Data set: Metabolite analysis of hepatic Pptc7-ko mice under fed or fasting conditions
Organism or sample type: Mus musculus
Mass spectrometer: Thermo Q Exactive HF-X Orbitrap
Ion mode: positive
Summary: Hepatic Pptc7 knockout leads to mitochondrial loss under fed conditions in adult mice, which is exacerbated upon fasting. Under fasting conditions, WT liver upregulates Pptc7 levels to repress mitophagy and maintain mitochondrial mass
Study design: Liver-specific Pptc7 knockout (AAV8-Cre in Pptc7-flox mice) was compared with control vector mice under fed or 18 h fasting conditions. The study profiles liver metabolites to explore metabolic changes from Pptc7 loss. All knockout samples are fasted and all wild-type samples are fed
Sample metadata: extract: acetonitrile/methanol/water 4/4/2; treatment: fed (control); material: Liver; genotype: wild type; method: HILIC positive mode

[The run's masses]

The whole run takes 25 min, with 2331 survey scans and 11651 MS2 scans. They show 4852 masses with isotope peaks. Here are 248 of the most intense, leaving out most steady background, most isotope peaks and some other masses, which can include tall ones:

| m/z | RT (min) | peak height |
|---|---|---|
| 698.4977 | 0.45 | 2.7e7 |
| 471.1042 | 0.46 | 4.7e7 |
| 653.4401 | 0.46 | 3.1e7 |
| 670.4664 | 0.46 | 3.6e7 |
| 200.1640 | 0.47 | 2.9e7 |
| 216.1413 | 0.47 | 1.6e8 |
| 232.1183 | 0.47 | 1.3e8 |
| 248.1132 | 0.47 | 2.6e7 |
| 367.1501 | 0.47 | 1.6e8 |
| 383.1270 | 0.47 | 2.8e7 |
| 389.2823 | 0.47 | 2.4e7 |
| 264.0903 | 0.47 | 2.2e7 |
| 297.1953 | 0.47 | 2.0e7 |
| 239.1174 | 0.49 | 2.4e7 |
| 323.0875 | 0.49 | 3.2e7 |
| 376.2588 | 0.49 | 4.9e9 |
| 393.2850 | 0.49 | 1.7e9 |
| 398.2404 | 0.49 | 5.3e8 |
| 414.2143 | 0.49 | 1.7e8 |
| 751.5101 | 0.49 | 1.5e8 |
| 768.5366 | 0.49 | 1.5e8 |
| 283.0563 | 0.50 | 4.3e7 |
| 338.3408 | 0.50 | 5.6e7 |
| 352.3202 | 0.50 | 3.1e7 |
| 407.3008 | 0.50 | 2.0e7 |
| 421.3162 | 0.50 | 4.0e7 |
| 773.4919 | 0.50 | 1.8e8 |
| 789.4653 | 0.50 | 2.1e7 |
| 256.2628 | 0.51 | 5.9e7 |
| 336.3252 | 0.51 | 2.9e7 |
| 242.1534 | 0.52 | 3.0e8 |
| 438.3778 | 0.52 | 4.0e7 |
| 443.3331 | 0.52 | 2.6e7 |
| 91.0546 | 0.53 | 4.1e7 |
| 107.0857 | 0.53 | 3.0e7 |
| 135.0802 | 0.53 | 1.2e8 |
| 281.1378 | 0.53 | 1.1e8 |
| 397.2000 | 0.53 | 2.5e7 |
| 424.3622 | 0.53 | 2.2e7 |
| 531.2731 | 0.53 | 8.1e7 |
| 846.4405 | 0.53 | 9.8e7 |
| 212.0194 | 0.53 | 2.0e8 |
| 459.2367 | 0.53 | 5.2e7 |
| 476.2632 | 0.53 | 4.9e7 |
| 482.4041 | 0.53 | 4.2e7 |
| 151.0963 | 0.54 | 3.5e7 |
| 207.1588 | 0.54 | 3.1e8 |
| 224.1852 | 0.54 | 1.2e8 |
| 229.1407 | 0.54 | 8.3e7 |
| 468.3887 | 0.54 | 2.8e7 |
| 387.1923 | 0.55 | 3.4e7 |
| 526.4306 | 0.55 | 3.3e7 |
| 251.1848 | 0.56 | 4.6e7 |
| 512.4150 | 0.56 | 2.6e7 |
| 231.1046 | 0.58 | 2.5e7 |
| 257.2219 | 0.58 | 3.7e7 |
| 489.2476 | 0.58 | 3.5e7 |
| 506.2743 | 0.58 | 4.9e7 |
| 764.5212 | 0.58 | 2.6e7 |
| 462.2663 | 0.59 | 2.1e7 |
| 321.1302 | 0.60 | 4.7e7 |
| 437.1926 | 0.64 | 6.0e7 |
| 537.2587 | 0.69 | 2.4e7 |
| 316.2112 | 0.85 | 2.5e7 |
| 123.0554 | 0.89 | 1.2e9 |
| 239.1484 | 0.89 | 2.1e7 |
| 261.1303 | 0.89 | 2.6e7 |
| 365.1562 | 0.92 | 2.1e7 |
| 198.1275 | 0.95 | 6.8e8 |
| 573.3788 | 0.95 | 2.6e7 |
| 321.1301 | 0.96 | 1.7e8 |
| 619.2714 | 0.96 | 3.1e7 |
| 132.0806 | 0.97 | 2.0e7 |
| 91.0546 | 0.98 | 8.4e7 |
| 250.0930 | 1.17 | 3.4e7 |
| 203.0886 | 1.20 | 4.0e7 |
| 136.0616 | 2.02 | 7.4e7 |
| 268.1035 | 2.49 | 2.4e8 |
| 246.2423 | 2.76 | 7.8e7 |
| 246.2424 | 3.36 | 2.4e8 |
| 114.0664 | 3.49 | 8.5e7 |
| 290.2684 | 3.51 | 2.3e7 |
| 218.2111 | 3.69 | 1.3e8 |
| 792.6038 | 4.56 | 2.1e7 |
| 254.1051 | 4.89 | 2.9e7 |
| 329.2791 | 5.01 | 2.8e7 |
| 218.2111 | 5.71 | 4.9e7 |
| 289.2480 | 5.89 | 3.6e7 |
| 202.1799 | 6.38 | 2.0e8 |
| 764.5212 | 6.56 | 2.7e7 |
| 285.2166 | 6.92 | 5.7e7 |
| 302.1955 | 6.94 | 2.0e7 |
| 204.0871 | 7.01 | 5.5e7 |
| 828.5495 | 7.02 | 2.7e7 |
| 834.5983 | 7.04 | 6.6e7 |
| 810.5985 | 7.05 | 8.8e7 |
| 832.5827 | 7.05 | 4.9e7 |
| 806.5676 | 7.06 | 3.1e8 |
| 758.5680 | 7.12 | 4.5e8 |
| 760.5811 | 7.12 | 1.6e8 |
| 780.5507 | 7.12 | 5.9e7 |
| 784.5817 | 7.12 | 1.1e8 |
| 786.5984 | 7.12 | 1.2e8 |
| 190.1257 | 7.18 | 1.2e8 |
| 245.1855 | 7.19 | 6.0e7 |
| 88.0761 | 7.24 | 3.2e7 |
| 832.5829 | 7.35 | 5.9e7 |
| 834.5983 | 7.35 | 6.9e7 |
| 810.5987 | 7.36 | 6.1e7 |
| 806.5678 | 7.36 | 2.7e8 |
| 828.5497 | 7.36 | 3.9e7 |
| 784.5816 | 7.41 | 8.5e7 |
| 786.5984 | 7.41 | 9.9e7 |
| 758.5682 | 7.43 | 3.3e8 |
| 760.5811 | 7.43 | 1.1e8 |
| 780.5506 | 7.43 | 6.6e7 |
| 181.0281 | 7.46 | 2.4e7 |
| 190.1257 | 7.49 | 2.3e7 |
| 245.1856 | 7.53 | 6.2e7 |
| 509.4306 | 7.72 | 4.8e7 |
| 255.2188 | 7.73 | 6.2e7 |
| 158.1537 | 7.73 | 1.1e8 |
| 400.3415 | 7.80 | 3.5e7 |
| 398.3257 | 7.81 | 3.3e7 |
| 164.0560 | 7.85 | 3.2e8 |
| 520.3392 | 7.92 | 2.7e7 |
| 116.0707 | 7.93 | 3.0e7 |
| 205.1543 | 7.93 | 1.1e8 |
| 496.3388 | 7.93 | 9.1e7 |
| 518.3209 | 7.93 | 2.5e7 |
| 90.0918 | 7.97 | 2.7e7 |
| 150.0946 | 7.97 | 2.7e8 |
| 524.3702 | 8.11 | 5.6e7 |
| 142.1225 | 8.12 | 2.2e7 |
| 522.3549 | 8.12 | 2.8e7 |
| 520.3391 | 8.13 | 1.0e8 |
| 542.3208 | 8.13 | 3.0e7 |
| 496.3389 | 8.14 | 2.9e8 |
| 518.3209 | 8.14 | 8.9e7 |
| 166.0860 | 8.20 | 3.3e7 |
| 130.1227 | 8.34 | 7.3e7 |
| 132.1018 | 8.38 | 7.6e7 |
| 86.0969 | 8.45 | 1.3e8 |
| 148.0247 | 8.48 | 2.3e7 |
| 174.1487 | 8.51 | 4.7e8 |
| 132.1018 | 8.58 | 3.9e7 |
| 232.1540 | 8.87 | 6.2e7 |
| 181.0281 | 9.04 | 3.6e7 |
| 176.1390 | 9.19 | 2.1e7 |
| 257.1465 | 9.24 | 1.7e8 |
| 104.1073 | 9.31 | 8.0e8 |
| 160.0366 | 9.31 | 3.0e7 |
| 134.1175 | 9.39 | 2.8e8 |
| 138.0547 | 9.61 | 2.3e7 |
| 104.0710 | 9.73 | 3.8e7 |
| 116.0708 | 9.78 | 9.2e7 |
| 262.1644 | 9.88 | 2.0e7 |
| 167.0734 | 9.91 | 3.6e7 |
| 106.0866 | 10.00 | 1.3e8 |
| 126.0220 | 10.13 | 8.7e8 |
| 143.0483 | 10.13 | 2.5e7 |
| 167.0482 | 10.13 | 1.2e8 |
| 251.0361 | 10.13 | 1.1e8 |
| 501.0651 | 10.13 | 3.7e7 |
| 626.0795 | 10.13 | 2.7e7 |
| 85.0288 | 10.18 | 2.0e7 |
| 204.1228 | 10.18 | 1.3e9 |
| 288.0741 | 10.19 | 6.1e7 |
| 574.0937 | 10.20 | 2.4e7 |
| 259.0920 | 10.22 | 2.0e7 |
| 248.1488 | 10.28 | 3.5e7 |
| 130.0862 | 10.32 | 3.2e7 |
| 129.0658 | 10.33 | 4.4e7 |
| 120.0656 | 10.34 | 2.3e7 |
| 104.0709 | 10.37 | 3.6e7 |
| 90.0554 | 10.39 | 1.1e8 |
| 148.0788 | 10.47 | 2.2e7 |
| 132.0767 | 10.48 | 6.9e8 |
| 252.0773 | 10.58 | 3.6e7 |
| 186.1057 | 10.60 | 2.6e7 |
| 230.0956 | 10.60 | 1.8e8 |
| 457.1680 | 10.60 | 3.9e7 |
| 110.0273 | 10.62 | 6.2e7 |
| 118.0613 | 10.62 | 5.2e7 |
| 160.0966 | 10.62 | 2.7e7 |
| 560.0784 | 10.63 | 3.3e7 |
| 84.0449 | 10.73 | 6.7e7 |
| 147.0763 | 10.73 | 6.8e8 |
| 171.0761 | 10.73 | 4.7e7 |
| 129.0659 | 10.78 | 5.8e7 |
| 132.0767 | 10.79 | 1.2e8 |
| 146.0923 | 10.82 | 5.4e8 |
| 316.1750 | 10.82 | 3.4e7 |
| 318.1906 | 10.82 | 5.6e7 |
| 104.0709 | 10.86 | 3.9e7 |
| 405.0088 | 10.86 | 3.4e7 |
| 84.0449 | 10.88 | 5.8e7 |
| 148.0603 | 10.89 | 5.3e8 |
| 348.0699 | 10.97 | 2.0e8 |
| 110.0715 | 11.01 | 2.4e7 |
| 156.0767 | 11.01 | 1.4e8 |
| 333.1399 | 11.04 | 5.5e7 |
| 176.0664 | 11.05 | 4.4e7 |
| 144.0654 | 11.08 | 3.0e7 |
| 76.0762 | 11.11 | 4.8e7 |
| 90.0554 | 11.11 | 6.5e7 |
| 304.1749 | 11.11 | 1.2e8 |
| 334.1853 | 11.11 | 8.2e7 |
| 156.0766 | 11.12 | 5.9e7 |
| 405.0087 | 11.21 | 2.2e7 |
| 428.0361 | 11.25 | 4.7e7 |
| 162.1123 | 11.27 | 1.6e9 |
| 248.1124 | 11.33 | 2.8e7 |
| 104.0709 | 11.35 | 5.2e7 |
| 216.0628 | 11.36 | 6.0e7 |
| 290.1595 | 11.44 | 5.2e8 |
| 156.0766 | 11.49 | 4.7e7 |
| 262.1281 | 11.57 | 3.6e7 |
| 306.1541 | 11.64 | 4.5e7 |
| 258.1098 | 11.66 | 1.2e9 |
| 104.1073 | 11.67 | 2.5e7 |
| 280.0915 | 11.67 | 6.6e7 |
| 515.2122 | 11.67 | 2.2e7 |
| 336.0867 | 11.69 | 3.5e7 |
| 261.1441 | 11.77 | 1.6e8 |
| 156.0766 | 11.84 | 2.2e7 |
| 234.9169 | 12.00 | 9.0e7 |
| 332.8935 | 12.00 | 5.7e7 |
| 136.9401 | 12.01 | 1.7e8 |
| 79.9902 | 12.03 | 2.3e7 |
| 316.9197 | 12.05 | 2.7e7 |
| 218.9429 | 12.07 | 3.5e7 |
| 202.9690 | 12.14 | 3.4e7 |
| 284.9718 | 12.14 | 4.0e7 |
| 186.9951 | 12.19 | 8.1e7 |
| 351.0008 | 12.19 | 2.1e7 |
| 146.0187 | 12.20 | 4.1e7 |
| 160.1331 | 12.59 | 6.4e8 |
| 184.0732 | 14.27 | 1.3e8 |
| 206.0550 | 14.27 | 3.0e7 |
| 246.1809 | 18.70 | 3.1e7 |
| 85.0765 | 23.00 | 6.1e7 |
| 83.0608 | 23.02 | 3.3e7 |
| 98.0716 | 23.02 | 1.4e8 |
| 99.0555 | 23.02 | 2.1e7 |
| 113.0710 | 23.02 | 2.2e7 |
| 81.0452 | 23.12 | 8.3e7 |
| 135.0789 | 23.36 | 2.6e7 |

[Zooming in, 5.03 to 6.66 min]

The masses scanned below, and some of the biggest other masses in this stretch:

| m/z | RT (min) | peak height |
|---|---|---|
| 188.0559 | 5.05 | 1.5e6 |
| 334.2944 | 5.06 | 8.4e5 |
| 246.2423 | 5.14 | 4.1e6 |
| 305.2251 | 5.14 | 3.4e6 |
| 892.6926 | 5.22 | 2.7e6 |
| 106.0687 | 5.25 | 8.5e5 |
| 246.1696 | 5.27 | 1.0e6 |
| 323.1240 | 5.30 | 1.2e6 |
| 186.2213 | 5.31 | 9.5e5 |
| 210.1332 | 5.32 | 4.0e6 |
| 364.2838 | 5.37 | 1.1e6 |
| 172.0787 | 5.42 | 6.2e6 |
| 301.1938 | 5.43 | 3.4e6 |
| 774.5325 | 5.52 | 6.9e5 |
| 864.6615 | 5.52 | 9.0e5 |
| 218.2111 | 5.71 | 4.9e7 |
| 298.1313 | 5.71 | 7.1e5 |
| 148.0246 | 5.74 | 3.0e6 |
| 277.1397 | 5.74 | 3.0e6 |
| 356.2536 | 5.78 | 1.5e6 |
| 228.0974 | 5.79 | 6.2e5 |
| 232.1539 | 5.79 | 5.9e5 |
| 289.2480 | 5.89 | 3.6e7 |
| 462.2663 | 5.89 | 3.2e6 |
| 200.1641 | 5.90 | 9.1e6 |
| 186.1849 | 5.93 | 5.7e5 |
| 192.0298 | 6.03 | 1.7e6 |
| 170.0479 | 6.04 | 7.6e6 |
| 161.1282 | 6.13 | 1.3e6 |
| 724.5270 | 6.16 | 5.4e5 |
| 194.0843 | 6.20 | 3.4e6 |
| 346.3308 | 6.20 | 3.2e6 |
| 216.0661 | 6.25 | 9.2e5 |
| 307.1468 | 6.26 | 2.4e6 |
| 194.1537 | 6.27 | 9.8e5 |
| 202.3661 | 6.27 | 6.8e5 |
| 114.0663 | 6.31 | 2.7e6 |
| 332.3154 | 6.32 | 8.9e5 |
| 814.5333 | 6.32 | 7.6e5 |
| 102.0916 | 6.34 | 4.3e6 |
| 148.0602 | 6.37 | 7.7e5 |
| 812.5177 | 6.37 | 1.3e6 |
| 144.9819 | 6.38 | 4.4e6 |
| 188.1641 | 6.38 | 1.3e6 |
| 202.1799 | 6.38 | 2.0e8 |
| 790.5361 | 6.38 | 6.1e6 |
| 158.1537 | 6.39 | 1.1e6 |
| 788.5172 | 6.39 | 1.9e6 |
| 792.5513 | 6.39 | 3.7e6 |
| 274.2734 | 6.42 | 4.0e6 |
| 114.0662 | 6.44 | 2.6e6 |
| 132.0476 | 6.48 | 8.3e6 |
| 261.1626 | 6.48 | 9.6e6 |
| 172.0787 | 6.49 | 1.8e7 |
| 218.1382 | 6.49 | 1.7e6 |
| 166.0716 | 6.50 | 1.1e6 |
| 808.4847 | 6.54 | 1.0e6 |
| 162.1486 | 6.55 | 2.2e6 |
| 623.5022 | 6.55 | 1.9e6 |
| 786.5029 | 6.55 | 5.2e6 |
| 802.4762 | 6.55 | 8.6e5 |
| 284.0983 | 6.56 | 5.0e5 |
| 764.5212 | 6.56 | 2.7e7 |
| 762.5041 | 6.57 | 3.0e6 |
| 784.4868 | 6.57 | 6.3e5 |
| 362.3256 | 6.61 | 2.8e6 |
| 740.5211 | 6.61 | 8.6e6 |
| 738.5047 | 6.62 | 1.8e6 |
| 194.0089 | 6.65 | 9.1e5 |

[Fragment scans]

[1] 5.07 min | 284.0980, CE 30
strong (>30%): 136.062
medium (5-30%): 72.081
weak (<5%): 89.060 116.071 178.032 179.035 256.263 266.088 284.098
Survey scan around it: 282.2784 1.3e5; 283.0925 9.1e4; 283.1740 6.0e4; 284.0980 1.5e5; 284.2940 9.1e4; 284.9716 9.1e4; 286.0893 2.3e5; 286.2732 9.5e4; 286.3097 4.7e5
Likely formula C10H13N5O5 ([M+H]+, ion C10H14N5O5+).
Peak assignments: 72.081 = C4H10N+; 136.062 = C5H6N5+; 266.088 = C10H12N5O4+ loss of H2O; 284.098 = C10H14N5O5+ precursor

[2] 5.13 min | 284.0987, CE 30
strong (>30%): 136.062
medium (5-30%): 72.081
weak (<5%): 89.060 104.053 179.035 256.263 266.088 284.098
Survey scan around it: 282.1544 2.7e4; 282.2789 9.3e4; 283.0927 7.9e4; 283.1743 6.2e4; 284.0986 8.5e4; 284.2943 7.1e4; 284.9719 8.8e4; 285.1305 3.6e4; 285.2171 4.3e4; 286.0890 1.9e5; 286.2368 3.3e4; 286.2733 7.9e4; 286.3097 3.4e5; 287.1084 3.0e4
Likely formula C10H13N5O5 ([M+H]+, ion C10H14N5O5+).
Peak assignments: 72.081 = C4H10N+; 136.062 = C5H6N5+; 284.098 = C10H14N5O5+ precursor

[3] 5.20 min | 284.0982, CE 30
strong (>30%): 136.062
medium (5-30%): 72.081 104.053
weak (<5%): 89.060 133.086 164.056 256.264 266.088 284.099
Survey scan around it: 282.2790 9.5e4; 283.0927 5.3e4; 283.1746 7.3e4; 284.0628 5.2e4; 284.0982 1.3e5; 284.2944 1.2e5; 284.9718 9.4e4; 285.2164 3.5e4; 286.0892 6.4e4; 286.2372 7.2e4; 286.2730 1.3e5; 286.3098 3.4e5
Likely formula C10H13N5O5 ([M+H]+, ion C10H14N5O5+).
Peak assignments: 72.081 = C4H10N+; 136.062 = C5H6N5+; 284.099 = C10H14N5O5+ precursor

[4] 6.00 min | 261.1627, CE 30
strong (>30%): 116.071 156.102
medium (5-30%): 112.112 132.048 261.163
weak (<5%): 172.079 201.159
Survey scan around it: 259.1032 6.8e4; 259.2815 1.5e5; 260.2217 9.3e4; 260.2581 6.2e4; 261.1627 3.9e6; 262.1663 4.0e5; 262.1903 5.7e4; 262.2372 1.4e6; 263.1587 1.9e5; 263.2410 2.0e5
Level 4: C12H24N2O2S | [M+H]+.
Peak assignments: 112.112 = C7H14N+; 116.071 = C5H10NO2+; 132.048 = C5H10NOS+; 156.102 = C8H14NO2+; 261.163 = C12H25N2O2S+ precursor

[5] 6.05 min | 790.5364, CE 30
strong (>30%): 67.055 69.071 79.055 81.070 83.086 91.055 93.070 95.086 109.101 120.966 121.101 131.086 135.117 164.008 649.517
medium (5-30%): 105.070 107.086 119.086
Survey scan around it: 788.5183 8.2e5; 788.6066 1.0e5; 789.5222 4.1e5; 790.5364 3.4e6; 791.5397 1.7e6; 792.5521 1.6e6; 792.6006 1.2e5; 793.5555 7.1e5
Composition C45H77NO8P+; not identified further. Likely class: Glycerophospholipids.
Peak assignments: 67.055 = C5H7+; 69.071 = C5H9+; 79.055 = C6H7+; 81.070 = C6H9+; 83.086 = C6H11+; 91.055 = C7H7+; 93.070 = C7H9+; 95.086 = C7H11+; 105.070 = C8H9+; 107.086 = C8H11+; 109.101 = C8H13+; 119.086 = C9H11+; 121.101 = C9H13+; 131.086 = C10H11+; 135.117 = C10H15+

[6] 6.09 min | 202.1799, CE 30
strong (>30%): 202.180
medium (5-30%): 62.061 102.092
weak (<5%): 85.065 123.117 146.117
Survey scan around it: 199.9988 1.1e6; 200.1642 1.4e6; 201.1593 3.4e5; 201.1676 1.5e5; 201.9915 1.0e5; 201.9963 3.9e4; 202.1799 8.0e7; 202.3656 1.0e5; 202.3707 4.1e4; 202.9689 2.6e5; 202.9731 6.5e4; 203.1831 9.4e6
Likely 4-Hydroxy-1-(2-hydroxyethyl)-2,2,6,6-tetramethylpiperidine, CC1(C)CC(O)CC(C)(C)N1CCO (C11H23NO2, [M+H]+). Likely class: Piperidines.
Structure candidates for C11H23NO2 [M+H]+, most likely first: 4-Hydroxy-1-(2-hydroxyethyl)-2,2,6,6-tetramethylpiperidine, CC1(C)CC(O)CC(C)(C)N1CCO (0.78); 1-(2-hydroxyethyl)-2,2,5,6-tetramethylpiperidin-4-ol, CC1C(O)CC(C)(C)N(CCO)C1C (0.04); 1-(2-hydroxyethyl)-2,2,5,5-tetramethylpiperidin-4-ol, CC1(C)CN(CCO)C(C)(C)CC1O (0.04); other (0.14)
Peak assignments: 62.061 = C2H8NO+; 102.092 = C5H12NO+; 123.117 = C9H15+; 146.117 = C7H16NO2+ loss of C4H8; 202.180 = C11H24NO2+ precursor

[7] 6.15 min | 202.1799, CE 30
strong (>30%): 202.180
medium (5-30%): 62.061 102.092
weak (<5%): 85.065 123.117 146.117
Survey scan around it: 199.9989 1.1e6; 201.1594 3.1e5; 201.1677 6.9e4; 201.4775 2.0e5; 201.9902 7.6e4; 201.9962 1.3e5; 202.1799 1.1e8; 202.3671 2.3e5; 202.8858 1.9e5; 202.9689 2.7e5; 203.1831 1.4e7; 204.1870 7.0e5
Likely 4-Hydroxy-1-(2-hydroxyethyl)-2,2,6,6-tetramethylpiperidine, CC1(C)CC(O)CC(C)(C)N1CCO (C11H23NO2, [M+H]+). Likely class: Piperidines.
Structure candidates for C11H23NO2 [M+H]+, most likely first: 4-Hydroxy-1-(2-hydroxyethyl)-2,2,6,6-tetramethylpiperidine, CC1(C)CC(O)CC(C)(C)N1CCO (0.78); 1-(2-hydroxyethyl)-2,2,5,6-tetramethylpiperidin-4-ol, CC1C(O)CC(C)(C)N(CCO)C1C (0.04); 1-(2-hydroxyethyl)-2,2,5,5-tetramethylpiperidin-4-ol, CC1(C)CN(CCO)C(C)(C)CC1O (0.04); other (0.14)
Peak assignments: 62.061 = C2H8NO+; 102.092 = C5H12NO+; 123.117 = C9H15+; 146.117 = C7H16NO2+ loss of C4H8; 202.180 = C11H24NO2+ precursor

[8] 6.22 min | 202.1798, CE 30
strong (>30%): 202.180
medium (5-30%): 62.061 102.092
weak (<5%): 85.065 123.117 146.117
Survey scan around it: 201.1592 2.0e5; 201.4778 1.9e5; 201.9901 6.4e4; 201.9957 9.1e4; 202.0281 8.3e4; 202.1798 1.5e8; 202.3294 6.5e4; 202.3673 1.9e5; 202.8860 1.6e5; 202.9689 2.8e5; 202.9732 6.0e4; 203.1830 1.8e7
Likely 4-Hydroxy-1-(2-hydroxyethyl)-2,2,6,6-tetramethylpiperidine, CC1(C)CC(O)CC(C)(C)N1CCO (C11H23NO2, [M+H]+). Likely class: Piperidines.
Structure candidates for C11H23NO2 [M+H]+, most likely first: 4-Hydroxy-1-(2-hydroxyethyl)-2,2,6,6-tetramethylpiperidine, CC1(C)CC(O)CC(C)(C)N1CCO (0.78); 1-(2-hydroxyethyl)-2,2,5,6-tetramethylpiperidin-4-ol, CC1C(O)CC(C)(C)N(CCO)C1C (0.04); 1-(2-hydroxyethyl)-2,2,5,5-tetramethylpiperidin-4-ol, CC1(C)CN(CCO)C(C)(C)CC1O (0.04); other (0.14)
Peak assignments: 62.061 = C2H8NO+; 85.065 = C5H9O+; 102.092 = C5H12NO+; 123.117 = C9H15+; 146.117 = C7H16NO2+ loss of C4H8; 202.180 = C11H24NO2+ precursor

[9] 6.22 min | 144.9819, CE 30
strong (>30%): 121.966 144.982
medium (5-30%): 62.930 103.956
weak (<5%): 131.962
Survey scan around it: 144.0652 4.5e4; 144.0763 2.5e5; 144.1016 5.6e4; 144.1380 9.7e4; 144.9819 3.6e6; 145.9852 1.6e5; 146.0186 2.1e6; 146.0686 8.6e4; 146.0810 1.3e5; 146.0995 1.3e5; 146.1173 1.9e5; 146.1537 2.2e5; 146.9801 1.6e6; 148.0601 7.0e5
Reads as inorganic or metal-containing ion.

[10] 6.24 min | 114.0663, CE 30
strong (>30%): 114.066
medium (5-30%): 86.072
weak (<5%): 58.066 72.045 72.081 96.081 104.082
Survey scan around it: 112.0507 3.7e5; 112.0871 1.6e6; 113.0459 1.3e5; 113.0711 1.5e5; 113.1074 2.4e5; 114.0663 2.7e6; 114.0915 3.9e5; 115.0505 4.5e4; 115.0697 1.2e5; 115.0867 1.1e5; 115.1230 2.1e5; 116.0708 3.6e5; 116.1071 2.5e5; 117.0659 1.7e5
[M+H]+ of C4H7N3O; a weak lead is Creatinine, CN1CC(=O)NC1=N or something close to it. Likely class: Carboxylic acids and derivatives.
Structure candidates, most likely first: Creatinine, CN1CC(=O)NC1=N as [M+H]+ (0.27); Creatine, CN(CC(=O)O)C(=N)N as [M+H-H2O]+ (0.07); other (0.66)
Peak assignments: 58.066 = C3H8N+ loss of CN2O; 72.045 = C3H6NO+ loss of CH2N2; 86.072 = C3H8N3+ loss of CO; 114.066 = C4H8N3O+ precursor

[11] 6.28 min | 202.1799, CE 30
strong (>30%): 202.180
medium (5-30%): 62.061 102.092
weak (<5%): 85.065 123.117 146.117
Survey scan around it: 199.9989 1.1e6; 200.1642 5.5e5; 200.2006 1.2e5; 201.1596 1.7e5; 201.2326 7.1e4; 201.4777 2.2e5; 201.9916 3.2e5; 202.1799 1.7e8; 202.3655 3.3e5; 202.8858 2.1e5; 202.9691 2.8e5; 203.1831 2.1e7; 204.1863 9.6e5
Likely 4-Hydroxy-1-(2-hydroxyethyl)-2,2,6,6-tetramethylpiperidine, CC1(C)CC(O)CC(C)(C)N1CCO (C11H23NO2, [M+H]+). Likely class: Piperidines.
Structure candidates for C11H23NO2 [M+H]+, most likely first: 4-Hydroxy-1-(2-hydroxyethyl)-2,2,6,6-tetramethylpiperidine, CC1(C)CC(O)CC(C)(C)N1CCO (0.78); 1-(2-hydroxyethyl)-2,2,5,6-tetramethylpiperidin-4-ol, CC1C(O)CC(C)(C)N(CCO)C1C (0.04); 1-(2-hydroxyethyl)-2,2,5,5-tetramethylpiperidin-4-ol, CC1(C)CN(CCO)C(C)(C)CC1O (0.04); other (0.14)
Peak assignments: 62.061 = C2H8NO+; 102.092 = C5H12NO+; 123.117 = C9H15+; 146.117 = C7H16NO2+ loss of C4H8; 202.180 = C11H24NO2+ precursor

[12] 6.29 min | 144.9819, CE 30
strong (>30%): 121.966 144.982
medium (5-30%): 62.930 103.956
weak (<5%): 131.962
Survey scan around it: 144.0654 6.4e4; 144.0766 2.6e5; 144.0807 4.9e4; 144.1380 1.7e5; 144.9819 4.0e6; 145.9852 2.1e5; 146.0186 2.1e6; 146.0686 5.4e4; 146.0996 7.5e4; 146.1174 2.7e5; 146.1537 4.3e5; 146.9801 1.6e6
Reads as inorganic or metal-containing ion.

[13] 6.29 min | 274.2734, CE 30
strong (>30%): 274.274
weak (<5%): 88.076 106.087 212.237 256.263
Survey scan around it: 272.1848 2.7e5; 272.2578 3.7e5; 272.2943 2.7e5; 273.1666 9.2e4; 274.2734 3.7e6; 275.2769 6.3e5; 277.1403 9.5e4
Likely formula C16H35NO2 ([M+H]+, ion C16H36NO2+).
Structure candidates for C16H35NO2 [M+H]+, most likely first: Lauryldiethanolamine, CCCCCCCCCCCCN(CCO)CCO (0.32); other (0.68)
Peak assignments: 88.076 = C4H10NO+; 106.087 = C4H12NO2+; 212.237 = C14H30N+ loss of C2H6O2; 256.263 = C16H34NO+ loss of H2O; 274.274 = C16H36NO2+ precursor

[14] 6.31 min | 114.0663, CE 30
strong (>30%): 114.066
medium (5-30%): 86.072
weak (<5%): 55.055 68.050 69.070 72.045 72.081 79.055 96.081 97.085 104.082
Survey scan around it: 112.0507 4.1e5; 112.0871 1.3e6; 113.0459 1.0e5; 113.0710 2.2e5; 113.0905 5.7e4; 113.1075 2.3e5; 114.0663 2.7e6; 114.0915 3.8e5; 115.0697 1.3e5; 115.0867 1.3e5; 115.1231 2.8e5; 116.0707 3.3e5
[M+H]+ of C4H7N3O; a weak lead is Creatinine, CN1CC(=O)NC1=N or something close to it. Likely class: Carboxylic acids and derivatives.
Structure candidates, most likely first: Creatinine, CN1CC(=O)NC1=N as [M+H]+ (0.27); Creatine, CN(CC(=O)O)C(=N)N as [M+H-H2O]+ (0.07); other (0.66)
Peak assignments: 72.045 = C3H6NO+ loss of CH2N2; 86.072 = C3H8N3+ loss of CO; 114.066 = C4H8N3O+ precursor

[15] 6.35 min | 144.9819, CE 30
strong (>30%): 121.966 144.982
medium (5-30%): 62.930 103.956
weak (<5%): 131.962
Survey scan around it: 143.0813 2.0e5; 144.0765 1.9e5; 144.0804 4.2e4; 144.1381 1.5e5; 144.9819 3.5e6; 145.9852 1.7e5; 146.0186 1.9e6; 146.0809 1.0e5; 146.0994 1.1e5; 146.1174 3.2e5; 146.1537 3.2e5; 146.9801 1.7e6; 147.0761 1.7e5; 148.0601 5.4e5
Reads as inorganic or metal-containing ion.

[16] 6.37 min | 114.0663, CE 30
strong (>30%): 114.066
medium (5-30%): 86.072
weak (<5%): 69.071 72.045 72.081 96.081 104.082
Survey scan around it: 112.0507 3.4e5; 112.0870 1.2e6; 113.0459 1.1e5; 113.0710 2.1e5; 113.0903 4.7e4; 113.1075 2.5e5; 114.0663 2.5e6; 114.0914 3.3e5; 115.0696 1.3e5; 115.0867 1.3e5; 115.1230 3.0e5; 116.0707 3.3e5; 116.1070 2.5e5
[M+H]+ of C4H7N3O; a weak lead is Creatinine, CN1CC(=O)NC1=N or something close to it. Likely class: Carboxylic acids and derivatives.
Structure candidates, most likely first: Creatinine, CN1CC(=O)NC1=N as [M+H]+ (0.27); Creatine, CN(CC(=O)O)C(=N)N as [M+H-H2O]+ (0.07); other (0.66)
Peak assignments: 72.045 = C3H6NO+ loss of CH2N2; 86.072 = C3H8N3+ loss of CO; 114.066 = C4H8N3O+ precursor

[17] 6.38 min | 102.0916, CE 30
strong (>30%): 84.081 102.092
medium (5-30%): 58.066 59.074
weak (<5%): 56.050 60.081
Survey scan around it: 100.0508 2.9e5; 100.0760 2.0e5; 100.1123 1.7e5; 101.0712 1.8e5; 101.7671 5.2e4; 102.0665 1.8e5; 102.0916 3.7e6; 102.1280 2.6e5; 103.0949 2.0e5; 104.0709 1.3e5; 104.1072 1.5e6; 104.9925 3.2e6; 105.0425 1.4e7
Composition C5H12NO+; not identified further.
Peak assignments: 58.066 = C3H8N+ loss of C2H4O; 84.081 = C5H10N+ loss of H2O; 102.092 = C5H12NO+ precursor

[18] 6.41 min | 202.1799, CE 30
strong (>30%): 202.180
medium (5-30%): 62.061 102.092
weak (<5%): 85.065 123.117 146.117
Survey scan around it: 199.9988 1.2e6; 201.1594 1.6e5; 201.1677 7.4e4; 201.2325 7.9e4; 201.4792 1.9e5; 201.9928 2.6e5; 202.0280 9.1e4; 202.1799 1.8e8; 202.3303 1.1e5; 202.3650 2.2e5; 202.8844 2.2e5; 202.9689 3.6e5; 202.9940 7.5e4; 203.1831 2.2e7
Likely 4-Hydroxy-1-(2-hydroxyethyl)-2,2,6,6-tetramethylpiperidine, CC1(C)CC(O)CC(C)(C)N1CCO (C11H23NO2, [M+H]+). Likely class: Piperidines.
Structure candidates for C11H23NO2 [M+H]+, most likely first: 4-Hydroxy-1-(2-hydroxyethyl)-2,2,6,6-tetramethylpiperidine, CC1(C)CC(O)CC(C)(C)N1CCO (0.78); 1-(2-hydroxyethyl)-2,2,5,6-tetramethylpiperidin-4-ol, CC1C(O)CC(C)(C)N(CCO)C1C (0.04); 1-(2-hydroxyethyl)-2,2,5,5-tetramethylpiperidin-4-ol, CC1(C)CN(CCO)C(C)(C)CC1O (0.04); other (0.14)
Peak assignments: 62.061 = C2H8NO+; 102.092 = C5H12NO+; 123.117 = C9H15+; 146.117 = C7H16NO2+ loss of C4H8; 202.180 = C11H24NO2+ precursor

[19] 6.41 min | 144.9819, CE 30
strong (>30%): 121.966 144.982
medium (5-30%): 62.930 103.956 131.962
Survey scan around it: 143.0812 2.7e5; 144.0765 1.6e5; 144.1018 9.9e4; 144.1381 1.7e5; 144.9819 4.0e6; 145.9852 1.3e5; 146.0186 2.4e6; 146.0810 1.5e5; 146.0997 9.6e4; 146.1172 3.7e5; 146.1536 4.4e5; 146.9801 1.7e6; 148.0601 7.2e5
Reads as inorganic or metal-containing ion.

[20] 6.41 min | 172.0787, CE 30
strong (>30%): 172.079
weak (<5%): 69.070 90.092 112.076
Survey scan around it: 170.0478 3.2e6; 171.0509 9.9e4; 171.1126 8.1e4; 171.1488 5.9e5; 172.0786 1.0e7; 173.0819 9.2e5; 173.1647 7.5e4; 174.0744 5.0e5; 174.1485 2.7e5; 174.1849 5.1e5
Composition C8H14NOS+; not identified further.
Peak assignments: 69.070 = C5H9+; 90.092 = C4H12NO+ loss of C4H2S; 112.076 = C6H10NO+ loss of C2H4S; 172.079 = C8H14NOS+ precursor

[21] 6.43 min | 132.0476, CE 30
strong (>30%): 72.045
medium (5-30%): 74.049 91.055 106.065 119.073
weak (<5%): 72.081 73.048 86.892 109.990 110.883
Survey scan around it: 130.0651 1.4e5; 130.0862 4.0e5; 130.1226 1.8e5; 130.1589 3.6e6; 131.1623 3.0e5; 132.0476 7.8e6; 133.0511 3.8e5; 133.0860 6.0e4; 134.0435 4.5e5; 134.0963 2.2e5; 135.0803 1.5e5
Best ion formula, uncertain: C5H10NOS+.
Peak assignments: 72.045 = C3H6NO+ loss of C2H4S; 72.081 = C4H10N+ loss of COS

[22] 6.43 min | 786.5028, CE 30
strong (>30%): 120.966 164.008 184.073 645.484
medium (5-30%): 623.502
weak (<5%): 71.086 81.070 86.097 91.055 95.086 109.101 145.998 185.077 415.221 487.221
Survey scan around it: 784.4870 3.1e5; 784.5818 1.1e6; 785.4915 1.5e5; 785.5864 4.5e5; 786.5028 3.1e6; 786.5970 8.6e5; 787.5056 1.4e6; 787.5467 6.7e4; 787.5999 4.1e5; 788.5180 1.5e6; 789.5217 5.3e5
Best ion formula, uncertain: C43H74NNaO8P+. Likely class: Glycerophospholipids.
Peak assignments: 86.097 = C5H12N+; 164.008 = C2H8NNaO4P+; 487.221 = C25H37NaO6P+

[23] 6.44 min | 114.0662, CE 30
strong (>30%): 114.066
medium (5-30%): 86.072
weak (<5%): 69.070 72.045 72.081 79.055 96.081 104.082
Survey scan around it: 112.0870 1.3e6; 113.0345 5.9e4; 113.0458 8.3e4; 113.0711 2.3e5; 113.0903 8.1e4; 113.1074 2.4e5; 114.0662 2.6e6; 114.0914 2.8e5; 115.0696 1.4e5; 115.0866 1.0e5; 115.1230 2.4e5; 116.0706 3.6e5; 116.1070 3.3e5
[M+H]+ of C4H7N3O; a weak lead is Creatinine, CN1CC(=O)NC1=N or something close to it. Likely class: Carboxylic acids and derivatives.
Structure candidates, most likely first: Creatinine, CN1CC(=O)NC1=N as [M+H]+ (0.27); Creatine, CN(CC(=O)O)C(=N)N as [M+H-H2O]+ (0.07); other (0.66)
Peak assignments: 72.045 = C3H6NO+ loss of CH2N2; 86.072 = C3H8N3+ loss of CO; 114.066 = C4H8N3O+ precursor

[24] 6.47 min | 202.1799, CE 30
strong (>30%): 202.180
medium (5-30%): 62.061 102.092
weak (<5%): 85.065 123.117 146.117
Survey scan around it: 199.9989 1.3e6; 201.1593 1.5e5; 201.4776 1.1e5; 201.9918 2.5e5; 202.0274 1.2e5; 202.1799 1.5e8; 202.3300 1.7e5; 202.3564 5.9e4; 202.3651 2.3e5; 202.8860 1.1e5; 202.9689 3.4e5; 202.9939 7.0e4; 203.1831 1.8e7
Likely 4-Hydroxy-1-(2-hydroxyethyl)-2,2,6,6-tetramethylpiperidine, CC1(C)CC(O)CC(C)(C)N1CCO (C11H23NO2, [M+H]+). Likely class: Piperidines.
Structure candidates for C11H23NO2 [M+H]+, most likely first: 4-Hydroxy-1-(2-hydroxyethyl)-2,2,6,6-tetramethylpiperidine, CC1(C)CC(O)CC(C)(C)N1CCO (0.78); 1-(2-hydroxyethyl)-2,2,5,6-tetramethylpiperidin-4-ol, CC1C(O)CC(C)(C)N(CCO)C1C (0.04); 1-(2-hydroxyethyl)-2,2,5,5-tetramethylpiperidin-4-ol, CC1(C)CN(CCO)C(C)(C)CC1O (0.04); other (0.14)
Peak assignments: 62.061 = C2H8NO+; 102.092 = C5H12NO+; 123.117 = C9H15+; 146.117 = C7H16NO2+ loss of C4H8; 202.180 = C11H24NO2+ precursor

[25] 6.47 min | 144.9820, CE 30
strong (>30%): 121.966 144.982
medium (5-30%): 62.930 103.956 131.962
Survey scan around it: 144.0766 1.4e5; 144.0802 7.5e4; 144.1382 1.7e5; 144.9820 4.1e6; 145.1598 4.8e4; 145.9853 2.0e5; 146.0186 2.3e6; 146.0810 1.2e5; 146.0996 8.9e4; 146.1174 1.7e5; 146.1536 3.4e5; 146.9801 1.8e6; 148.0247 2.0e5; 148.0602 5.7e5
Reads as inorganic or metal-containing ion.

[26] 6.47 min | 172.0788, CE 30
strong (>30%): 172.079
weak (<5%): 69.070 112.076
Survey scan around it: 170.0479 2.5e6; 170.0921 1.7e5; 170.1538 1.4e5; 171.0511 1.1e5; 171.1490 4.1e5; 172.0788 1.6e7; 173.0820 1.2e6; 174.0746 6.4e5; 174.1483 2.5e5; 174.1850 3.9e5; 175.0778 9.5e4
Composition C8H14NOS+; not identified further.
Peak assignments: 69.070 = C5H9+; 112.076 = C6H10NO+ loss of C2H4S; 172.079 = C8H14NOS+ precursor

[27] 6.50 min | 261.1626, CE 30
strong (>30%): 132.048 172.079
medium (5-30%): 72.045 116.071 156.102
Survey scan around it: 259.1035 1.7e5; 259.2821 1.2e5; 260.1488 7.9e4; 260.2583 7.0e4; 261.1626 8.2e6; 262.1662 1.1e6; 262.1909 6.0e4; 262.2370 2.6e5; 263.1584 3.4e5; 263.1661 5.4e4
Best formula C12H24N2O2S as [M+H]+; not identified further.
Peak assignments: 72.045 = C3H6NO+; 116.071 = C5H10NO2+; 132.048 = C5H10NOS+; 156.102 = C8H14NO2+; 172.079 = C8H14NOS+ loss of C4H11NO

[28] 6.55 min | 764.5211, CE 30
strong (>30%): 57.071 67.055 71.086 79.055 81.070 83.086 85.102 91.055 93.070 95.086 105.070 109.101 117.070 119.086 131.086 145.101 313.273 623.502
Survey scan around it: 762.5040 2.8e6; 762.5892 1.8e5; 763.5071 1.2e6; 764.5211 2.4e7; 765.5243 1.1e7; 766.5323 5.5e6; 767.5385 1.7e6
Appears at about the same time as scan 22, and the two masses fit one molecule, C43H74NO8P, as [M+Na]+ there and [M+H]+ here. Level 3: PE 38:6 | C43H74NO8P | [M+H]+.
Peak assignments: 57.071 = C4H9+; 67.055 = C5H7+; 71.086 = C5H11+; 79.055 = C6H7+; 81.070 = C6H9+; 83.086 = C6H11+; 85.102 = C6H13+; 91.055 = C7H7+; 93.070 = C7H9+; 95.086 = C7H11+; 105.070 = C8H9+; 109.101 = C8H13+; 117.070 = C9H9+; 119.086 = C9H11+; 131.086 = C10H11+; 145.101 = C11H13+; 313.273 = C19H37O3+

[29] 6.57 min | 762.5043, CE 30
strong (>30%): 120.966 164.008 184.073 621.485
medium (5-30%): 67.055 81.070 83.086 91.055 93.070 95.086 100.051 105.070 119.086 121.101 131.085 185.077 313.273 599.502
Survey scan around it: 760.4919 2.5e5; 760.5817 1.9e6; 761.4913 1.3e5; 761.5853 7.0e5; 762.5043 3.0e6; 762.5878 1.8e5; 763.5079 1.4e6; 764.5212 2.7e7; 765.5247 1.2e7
Composition C43H73NO8P+; not identified further. This scan alone may not settle the call.

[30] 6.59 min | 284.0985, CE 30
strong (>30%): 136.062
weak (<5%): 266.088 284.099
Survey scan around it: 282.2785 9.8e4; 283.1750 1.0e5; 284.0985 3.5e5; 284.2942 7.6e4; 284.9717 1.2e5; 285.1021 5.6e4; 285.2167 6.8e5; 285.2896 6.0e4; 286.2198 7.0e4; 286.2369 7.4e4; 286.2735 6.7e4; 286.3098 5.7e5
Likely formula C10H13N5O5 ([M+H]+, ion C10H14N5O5+). Likely class: Purine nucleosides.
Peak assignments: 136.062 = C5H6N5+; 284.099 = C10H14N5O5+ precursor

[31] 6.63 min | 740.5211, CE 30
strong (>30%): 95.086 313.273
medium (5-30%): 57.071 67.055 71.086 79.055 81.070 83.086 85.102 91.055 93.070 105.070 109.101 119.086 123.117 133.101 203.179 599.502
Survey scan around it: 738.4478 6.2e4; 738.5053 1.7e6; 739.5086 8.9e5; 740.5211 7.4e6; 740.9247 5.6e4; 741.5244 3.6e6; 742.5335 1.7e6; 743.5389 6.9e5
Level 3: C41H74NO8P | [M+H]+ | PE 36:4 or isomer. Class: phosphatidylethanolamine.
Peak assignments: 91.055 = C7H7+; 93.070 = C7H9+; 95.086 = C7H11+; 105.070 = C8H9+; 109.101 = C8H13+; 119.086 = C9H11+; 123.117 = C9H15+; 133.101 = C10H13+; 203.179 = C15H23+; 313.273 = C19H37O3+; 599.502 = C39H67O4+

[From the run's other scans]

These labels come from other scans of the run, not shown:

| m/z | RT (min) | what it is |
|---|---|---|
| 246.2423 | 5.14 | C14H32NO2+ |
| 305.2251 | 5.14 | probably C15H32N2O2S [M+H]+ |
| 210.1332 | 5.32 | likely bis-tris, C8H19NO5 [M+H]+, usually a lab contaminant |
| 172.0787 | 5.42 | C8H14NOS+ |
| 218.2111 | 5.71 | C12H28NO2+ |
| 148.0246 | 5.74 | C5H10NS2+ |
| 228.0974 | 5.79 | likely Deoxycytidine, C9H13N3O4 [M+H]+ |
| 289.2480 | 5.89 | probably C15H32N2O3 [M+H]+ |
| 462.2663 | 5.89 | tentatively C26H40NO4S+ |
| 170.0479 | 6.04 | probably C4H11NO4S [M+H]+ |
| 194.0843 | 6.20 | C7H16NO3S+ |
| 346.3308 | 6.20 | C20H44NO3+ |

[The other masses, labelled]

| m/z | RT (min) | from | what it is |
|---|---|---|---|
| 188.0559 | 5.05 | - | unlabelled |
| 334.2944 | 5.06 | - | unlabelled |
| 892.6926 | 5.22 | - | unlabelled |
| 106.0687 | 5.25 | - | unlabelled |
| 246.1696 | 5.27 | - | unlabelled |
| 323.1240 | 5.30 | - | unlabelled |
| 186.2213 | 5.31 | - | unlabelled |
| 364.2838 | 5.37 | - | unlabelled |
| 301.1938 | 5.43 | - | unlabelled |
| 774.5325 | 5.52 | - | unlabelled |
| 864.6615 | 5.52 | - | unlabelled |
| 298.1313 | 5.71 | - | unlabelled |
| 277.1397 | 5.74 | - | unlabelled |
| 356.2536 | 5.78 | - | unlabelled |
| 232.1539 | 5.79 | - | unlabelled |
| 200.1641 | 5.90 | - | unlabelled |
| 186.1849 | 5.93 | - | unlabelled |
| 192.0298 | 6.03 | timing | probably [M+Na]+ of the molecule that gives 170.0479 (C4H11NO4S) |
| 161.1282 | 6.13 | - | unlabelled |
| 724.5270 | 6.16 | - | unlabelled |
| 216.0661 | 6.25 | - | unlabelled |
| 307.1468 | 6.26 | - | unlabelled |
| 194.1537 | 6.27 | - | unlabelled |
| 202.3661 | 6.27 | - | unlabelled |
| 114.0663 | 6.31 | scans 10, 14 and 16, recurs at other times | tentatively Creatinine or an isomer, C4H7N3O [M+H]+ (perhaps background, or a peak's tail) |
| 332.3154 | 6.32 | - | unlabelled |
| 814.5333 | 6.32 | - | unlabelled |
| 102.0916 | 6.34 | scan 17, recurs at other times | C5H12NO+ (perhaps background, or a peak's tail) |
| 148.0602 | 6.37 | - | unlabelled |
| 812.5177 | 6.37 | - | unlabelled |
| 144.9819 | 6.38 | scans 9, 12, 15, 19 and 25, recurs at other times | probably an inorganic or metal-containing ion (perhaps background, or a peak's tail) |
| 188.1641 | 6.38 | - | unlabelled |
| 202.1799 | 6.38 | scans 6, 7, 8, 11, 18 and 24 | likely 4-Hydroxy-1-(2-hydroxyethyl)-2,2,6,6-tetramethylpiperidine, C11H23NO2 [M+H]+, usually a lab contaminant |
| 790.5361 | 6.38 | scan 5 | C45H77NO8P+ |
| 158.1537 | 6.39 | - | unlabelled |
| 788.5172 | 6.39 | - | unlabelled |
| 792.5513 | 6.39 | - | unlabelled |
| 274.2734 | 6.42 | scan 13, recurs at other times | probably C16H35NO2 [M+H]+ (perhaps background, or a peak's tail) |
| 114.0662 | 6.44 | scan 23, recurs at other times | tentatively Creatinine or an isomer, C4H7N3O [M+H]+ (perhaps background, or a peak's tail) |
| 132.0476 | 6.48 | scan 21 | tentatively C5H10NOS+ |
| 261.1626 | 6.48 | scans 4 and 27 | probably C12H24N2O2S [M+H]+ |
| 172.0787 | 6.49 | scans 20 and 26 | C8H14NOS+ |
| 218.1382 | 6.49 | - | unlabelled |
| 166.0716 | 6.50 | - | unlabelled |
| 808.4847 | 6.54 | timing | probably [M+2Na-H]+ of the molecule that gives 764.5212 (PE 38:6) |
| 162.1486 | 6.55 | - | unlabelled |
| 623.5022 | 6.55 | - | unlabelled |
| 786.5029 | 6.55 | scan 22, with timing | probably [M+Na]+ of the molecule that gives 764.5212 (PE 38:6) |
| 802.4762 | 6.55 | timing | probably [M+K]+ of the molecule that gives 764.5212 (PE 38:6) |
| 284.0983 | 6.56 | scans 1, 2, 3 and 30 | probably C10H13N5O5 [M+H]+ |
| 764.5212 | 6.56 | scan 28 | PE 38:6, C43H74NO8P [M+H]+ |
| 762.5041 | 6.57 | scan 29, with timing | probably C43H73NO8P+, though it may just be [M+Na]+ of the molecule that gives 740.5211 (tentatively PE 36:4 or an isomer) |
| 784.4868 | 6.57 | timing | probably [M+2Na-H]+ of the molecule that gives 740.5211 (tentatively PE 36:4 or an isomer) |
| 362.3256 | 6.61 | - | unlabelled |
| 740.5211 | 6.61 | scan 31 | tentatively PE 36:4 or an isomer, C41H74NO8P [M+H]+ |
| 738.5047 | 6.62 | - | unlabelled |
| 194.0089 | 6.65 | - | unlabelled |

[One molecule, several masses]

- At 6.04 min, 2 masses probably come from one molecule, C4H11NO4S: 170.0479 [M+H]+ and 192.0298 [M+Na]+.
- At 6.56 min, 4 masses probably come from one molecule, PE 38:6 (C43H74NO8P): 764.5212 [M+H]+, 786.5029 [M+Na]+, 802.4762 [M+K]+ and 808.4847 [M+2Na-H]+.
- At 6.61 min, 2 masses probably come from one molecule, tentatively PE 36:4 or an isomer (C41H74NO8P): 740.5211 [M+H]+ and 784.4868 [M+2Na-H]+.